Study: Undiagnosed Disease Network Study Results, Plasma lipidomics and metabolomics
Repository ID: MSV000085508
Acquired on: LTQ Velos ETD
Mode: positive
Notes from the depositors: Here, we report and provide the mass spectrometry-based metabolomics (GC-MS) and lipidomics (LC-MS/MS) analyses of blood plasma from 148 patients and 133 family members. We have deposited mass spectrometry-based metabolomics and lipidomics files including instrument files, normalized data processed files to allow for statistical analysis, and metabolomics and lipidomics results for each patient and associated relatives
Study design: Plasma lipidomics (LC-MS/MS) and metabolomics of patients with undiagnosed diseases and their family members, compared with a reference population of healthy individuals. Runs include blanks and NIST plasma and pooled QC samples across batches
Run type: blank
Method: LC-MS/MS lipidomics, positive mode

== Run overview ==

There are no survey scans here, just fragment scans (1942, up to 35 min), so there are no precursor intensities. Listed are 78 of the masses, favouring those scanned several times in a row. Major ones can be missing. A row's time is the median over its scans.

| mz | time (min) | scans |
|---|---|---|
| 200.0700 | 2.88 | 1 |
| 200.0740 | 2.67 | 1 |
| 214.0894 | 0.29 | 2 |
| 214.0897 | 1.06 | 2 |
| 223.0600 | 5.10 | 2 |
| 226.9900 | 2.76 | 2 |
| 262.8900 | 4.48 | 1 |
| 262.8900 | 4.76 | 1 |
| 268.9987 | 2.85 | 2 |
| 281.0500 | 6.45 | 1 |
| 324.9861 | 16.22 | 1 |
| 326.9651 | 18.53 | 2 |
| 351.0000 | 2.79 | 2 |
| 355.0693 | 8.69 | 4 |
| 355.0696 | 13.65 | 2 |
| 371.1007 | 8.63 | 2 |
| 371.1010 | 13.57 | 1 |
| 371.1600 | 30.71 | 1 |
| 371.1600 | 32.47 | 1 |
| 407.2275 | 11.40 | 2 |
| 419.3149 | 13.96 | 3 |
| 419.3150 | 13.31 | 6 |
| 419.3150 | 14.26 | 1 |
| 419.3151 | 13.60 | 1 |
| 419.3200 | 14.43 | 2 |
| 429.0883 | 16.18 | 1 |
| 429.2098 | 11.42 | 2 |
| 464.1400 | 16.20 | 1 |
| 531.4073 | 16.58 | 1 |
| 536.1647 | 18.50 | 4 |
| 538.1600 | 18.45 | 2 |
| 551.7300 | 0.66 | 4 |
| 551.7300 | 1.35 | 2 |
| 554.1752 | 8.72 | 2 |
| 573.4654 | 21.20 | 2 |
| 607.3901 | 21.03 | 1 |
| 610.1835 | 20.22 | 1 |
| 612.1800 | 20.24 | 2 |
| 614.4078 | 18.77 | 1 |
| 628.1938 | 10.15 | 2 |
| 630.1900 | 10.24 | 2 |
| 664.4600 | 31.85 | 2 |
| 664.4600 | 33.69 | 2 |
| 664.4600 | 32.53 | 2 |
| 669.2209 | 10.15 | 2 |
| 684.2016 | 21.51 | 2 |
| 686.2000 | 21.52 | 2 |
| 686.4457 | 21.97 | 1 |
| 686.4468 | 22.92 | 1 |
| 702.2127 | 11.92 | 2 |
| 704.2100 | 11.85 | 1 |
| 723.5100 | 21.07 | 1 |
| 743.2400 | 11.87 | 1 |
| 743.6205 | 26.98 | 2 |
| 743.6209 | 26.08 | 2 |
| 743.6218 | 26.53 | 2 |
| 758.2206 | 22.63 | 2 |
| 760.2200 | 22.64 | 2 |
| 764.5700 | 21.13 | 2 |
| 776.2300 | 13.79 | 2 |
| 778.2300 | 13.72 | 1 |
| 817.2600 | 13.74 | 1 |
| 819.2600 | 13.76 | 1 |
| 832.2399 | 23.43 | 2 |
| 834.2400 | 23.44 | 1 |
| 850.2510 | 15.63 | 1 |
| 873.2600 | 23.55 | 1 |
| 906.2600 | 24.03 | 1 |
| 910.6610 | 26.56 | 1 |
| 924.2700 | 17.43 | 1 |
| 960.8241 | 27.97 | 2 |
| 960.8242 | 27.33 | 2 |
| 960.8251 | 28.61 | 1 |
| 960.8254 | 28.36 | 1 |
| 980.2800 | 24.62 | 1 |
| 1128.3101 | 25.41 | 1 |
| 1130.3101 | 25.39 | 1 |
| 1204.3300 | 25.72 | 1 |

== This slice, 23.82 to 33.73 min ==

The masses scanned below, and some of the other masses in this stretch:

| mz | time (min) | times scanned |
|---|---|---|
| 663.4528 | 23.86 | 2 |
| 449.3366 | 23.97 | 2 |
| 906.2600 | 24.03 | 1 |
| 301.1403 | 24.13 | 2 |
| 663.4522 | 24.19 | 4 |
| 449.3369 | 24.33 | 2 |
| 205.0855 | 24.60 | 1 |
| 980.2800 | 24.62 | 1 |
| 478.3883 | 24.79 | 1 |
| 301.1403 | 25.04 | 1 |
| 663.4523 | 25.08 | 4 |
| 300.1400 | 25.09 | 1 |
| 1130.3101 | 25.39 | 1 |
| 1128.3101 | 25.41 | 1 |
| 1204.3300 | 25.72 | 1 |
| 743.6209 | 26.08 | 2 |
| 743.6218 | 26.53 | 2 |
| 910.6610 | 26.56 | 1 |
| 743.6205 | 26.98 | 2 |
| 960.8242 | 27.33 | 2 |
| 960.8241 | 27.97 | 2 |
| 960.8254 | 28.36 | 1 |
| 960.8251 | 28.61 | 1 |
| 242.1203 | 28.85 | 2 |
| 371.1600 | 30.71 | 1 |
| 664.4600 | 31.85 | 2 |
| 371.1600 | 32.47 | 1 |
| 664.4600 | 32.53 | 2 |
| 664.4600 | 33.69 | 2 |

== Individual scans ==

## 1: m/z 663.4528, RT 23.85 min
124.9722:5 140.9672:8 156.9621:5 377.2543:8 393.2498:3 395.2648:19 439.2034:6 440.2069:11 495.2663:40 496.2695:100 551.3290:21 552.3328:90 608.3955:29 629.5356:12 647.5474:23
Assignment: [M+H]+ of C42H63O4P, probably Tris(2,4-di-tert-butylphenyl)phosphate, CC(C)(C)c1ccc(OP(=O)(Oc2ccc(C(C)(C)C)cc2C(C)(C)C)Oc2ccc(C(C)(C)C)cc2C(C)(C)C)c(C(C)(C)C)c1.
Chance of each structure for C42H63O4P [M+H]+:
- 0.79 Tris(2,4-di-tert-butylphenyl)phosphate, CC(C)(C)c1ccc(OP(=O)(Oc2ccc(C(C)(C)C)cc2C(C)(C)C)Oc2ccc(C(C)(C)C)cc2C(C)(C)C)c(C(C)(C)C)c1
- 0.21 other
Assigned peaks:
- 608.3955 C38H57O4P+•
- 552.3328 C34H49O4P+•
- 551.3290 C34H48O4P+
- 495.2663 C30H40O4P+
- 439.2034 C26H32O4P+

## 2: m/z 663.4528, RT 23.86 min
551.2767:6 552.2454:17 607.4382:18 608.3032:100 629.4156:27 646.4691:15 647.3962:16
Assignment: The ion is C42H64O4P+. This scan alone may not settle the call. Much of the strong signal is not assigned to this ion.

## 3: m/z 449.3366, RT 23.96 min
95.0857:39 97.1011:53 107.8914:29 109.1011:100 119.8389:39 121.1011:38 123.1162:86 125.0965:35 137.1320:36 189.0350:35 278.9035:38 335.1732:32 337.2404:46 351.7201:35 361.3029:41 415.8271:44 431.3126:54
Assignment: Ion formula probably C26H45N2O4+. This scan alone may not settle the call.
Assigned peaks:
- 337.2404 C23H31NO+•
- 137.1320 C10H17+
- 125.0965 C8H13O+
- 123.1162 C9H15+
- 121.1011 C9H13+
- 109.1011 C8H13+
- 97.1011 C7H13+
- 95.0857 C7H11+

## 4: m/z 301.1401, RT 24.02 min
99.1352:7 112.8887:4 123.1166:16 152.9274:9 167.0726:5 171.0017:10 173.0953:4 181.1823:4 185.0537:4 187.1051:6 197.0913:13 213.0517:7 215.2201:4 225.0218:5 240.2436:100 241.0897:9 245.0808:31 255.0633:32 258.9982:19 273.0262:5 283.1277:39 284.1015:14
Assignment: Ion formula probably C16H22NaO4+. This ion alone may not settle the call.

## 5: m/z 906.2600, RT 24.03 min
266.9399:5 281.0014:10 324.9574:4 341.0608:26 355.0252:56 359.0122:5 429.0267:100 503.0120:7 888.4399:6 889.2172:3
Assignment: Likely siloxane background ion. This scan alone may not settle the call.

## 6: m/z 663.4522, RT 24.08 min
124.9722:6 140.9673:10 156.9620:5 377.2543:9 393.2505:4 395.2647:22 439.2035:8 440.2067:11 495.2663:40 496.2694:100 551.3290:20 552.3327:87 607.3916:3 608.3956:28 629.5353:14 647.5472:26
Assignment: [M+H]+ of C42H63O4P, probably Tris(2,4-di-tert-butylphenyl)phosphate, CC(C)(C)c1ccc(OP(=O)(Oc2ccc(C(C)(C)C)cc2C(C)(C)C)Oc2ccc(C(C)(C)C)cc2C(C)(C)C)c(C(C)(C)C)c1.
Chance of each structure for C42H63O4P [M+H]+:
- 0.79 Tris(2,4-di-tert-butylphenyl)phosphate, CC(C)(C)c1ccc(OP(=O)(Oc2ccc(C(C)(C)C)cc2C(C)(C)C)Oc2ccc(C(C)(C)C)cc2C(C)(C)C)c(C(C)(C)C)c1
- 0.21 other
Assigned peaks:
- 608.3956 C38H57O4P+•
- 552.3327 C34H49O4P+•
- 551.3290 C34H48O4P+
- 495.2663 C30H40O4P+
- 439.2035 C26H32O4P+

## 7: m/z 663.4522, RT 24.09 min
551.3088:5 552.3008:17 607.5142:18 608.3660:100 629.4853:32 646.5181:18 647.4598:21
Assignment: The ion is C42H64O4P+. This scan alone may not settle the call. Much of the strong signal is not assigned to this ion.

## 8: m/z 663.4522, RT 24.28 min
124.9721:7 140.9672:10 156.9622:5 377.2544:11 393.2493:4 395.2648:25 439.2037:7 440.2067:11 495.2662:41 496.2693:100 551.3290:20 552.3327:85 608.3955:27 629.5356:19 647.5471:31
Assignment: Ion formula probably C42H64O4P+.

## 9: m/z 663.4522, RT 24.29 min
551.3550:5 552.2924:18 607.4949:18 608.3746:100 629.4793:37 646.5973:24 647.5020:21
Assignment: The ion is C42H64O4P+. This scan alone may not settle the call. Much of the strong signal is not assigned to this ion.

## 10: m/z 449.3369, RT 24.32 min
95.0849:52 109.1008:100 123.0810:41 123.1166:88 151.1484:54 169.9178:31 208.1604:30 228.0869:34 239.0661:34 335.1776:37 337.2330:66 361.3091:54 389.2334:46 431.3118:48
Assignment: Ion formula probably C26H45N2O4+.
Assigned peaks:
- 361.3091 C24H41O2+
- 151.1484 C11H19+
- 123.1166 C9H15+
- 123.0810 C8H11O+
- 109.1008 C8H13+
- 95.0849 C7H11+

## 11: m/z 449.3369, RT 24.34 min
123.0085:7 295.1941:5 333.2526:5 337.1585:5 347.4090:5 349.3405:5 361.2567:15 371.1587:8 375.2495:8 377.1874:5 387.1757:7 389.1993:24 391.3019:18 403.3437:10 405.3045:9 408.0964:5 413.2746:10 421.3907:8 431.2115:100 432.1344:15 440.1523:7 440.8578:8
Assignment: Ion formula probably C26H45N2O4+. This scan alone may not settle the call. Much of the strong signal is not assigned to this ion.

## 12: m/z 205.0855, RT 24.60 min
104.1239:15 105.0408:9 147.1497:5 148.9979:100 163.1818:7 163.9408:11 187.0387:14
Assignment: Ion formula probably C12H13O3+. This scan alone may not settle the call. Much of the strong signal is not assigned to this ion.

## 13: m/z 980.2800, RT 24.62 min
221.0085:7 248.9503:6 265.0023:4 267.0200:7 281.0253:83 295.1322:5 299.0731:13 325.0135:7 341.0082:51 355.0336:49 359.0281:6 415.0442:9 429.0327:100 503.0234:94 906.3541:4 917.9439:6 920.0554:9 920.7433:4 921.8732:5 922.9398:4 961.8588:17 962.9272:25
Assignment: Likely siloxane background ion. This scan alone may not settle the call.

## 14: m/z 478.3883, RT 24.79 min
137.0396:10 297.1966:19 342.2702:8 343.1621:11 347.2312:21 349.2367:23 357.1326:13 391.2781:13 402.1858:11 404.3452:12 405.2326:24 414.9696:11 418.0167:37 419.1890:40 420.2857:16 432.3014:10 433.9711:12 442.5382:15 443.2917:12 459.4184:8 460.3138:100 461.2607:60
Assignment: Ion formula probably C29H52NO4+. Much of the strong signal is not assigned to this ion.

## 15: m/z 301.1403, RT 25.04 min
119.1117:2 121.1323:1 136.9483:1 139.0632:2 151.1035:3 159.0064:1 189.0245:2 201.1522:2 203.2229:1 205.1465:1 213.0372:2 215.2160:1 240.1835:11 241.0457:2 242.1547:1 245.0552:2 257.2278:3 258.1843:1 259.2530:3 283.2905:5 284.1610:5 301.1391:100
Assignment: The ion is C16H22NaO4+. This ion alone may not settle the call.

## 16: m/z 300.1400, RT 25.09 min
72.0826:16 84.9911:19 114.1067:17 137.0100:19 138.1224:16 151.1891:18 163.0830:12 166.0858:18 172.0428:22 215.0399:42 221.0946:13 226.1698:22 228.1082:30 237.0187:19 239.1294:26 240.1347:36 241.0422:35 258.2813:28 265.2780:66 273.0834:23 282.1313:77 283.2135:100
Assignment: Ion formula probably C10H18N7O4+.

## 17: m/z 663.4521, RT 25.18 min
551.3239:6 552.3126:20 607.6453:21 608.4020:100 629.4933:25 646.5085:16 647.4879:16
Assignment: [M+H]+ of C42H63O4P, probably Tris(2,4-di-tert-butylphenyl)phosphate, CC(C)(C)c1ccc(OP(=O)(Oc2ccc(C(C)(C)C)cc2C(C)(C)C)Oc2ccc(C(C)(C)C)cc2C(C)(C)C)c(C(C)(C)C)c1. This scan alone may not settle the call.
Chance of each structure for C42H63O4P [M+H]+:
- 0.77 Tris(2,4-di-tert-butylphenyl)phosphate, CC(C)(C)c1ccc(OP(=O)(Oc2ccc(C(C)(C)C)cc2C(C)(C)C)Oc2ccc(C(C)(C)C)cc2C(C)(C)C)c(C(C)(C)C)c1
- 0.23 other
Assigned peaks:
- 608.4020 C38H57O4P+•

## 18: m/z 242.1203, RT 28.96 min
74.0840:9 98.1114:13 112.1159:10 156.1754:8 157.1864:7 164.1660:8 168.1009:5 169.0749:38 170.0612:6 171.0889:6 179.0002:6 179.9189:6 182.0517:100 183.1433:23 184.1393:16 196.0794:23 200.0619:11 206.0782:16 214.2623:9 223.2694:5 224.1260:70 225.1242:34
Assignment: Losses from the precursor: C2H6O to 196.0794. No formula scored well. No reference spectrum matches.

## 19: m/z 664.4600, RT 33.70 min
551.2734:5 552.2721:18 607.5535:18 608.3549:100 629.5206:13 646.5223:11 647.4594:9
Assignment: Ion formula probably C42H64O4P+. The selected precursor is its M+1 isotope peak.

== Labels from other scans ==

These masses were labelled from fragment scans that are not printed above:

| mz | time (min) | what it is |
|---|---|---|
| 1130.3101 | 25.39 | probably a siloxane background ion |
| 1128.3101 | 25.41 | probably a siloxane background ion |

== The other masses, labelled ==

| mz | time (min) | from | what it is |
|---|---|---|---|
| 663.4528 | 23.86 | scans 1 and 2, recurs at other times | likely Tris(2,4-di-tert-butylphenyl)phosphate, C42H63O4P [M+H]+, usually a lab contaminant (perhaps background, or a peak's tail) |
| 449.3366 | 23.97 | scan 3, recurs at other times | tentatively C26H45N2O4+ (perhaps background, or a peak's tail) |
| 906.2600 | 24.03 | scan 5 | probably a siloxane background ion |
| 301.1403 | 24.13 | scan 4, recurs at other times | tentatively C16H22NaO4+ (perhaps background, or a peak's tail) |
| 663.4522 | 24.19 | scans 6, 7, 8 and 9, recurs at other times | likely Tris(2,4-di-tert-butylphenyl)phosphate, C42H63O4P [M+H]+, usually a lab contaminant (perhaps background, or a peak's tail) |
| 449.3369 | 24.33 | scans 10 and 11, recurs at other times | tentatively C26H45N2O4+ (perhaps background, or a peak's tail) |
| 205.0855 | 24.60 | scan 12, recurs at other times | tentatively C12H13O3+ (the spectrum may be mixed) (perhaps background, or a peak's tail) |
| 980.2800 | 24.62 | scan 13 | probably a siloxane background ion |
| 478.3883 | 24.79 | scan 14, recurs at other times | tentatively C29H52NO4+ (the spectrum may be mixed) (perhaps background, or a peak's tail) |
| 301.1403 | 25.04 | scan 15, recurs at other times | probably C16H22NaO4+ (perhaps background, or a peak's tail) |
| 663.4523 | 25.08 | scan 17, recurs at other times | likely Tris(2,4-di-tert-butylphenyl)phosphate, C42H63O4P [M+H]+, usually a lab contaminant (perhaps background, or a peak's tail) |
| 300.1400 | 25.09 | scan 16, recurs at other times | tentatively C10H18N7O4+ (perhaps background, or a peak's tail) |
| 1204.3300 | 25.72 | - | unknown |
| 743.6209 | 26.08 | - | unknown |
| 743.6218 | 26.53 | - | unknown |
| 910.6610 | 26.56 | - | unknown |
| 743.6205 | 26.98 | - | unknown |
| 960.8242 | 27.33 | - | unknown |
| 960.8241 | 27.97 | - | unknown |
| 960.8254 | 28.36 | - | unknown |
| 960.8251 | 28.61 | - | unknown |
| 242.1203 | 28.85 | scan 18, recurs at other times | unknown (perhaps background, or a peak's tail) |
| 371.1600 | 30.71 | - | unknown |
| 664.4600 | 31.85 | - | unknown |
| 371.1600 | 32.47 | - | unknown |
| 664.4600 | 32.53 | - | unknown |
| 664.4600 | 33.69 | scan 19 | perhaps an isotope peak of C42H64O4P+ |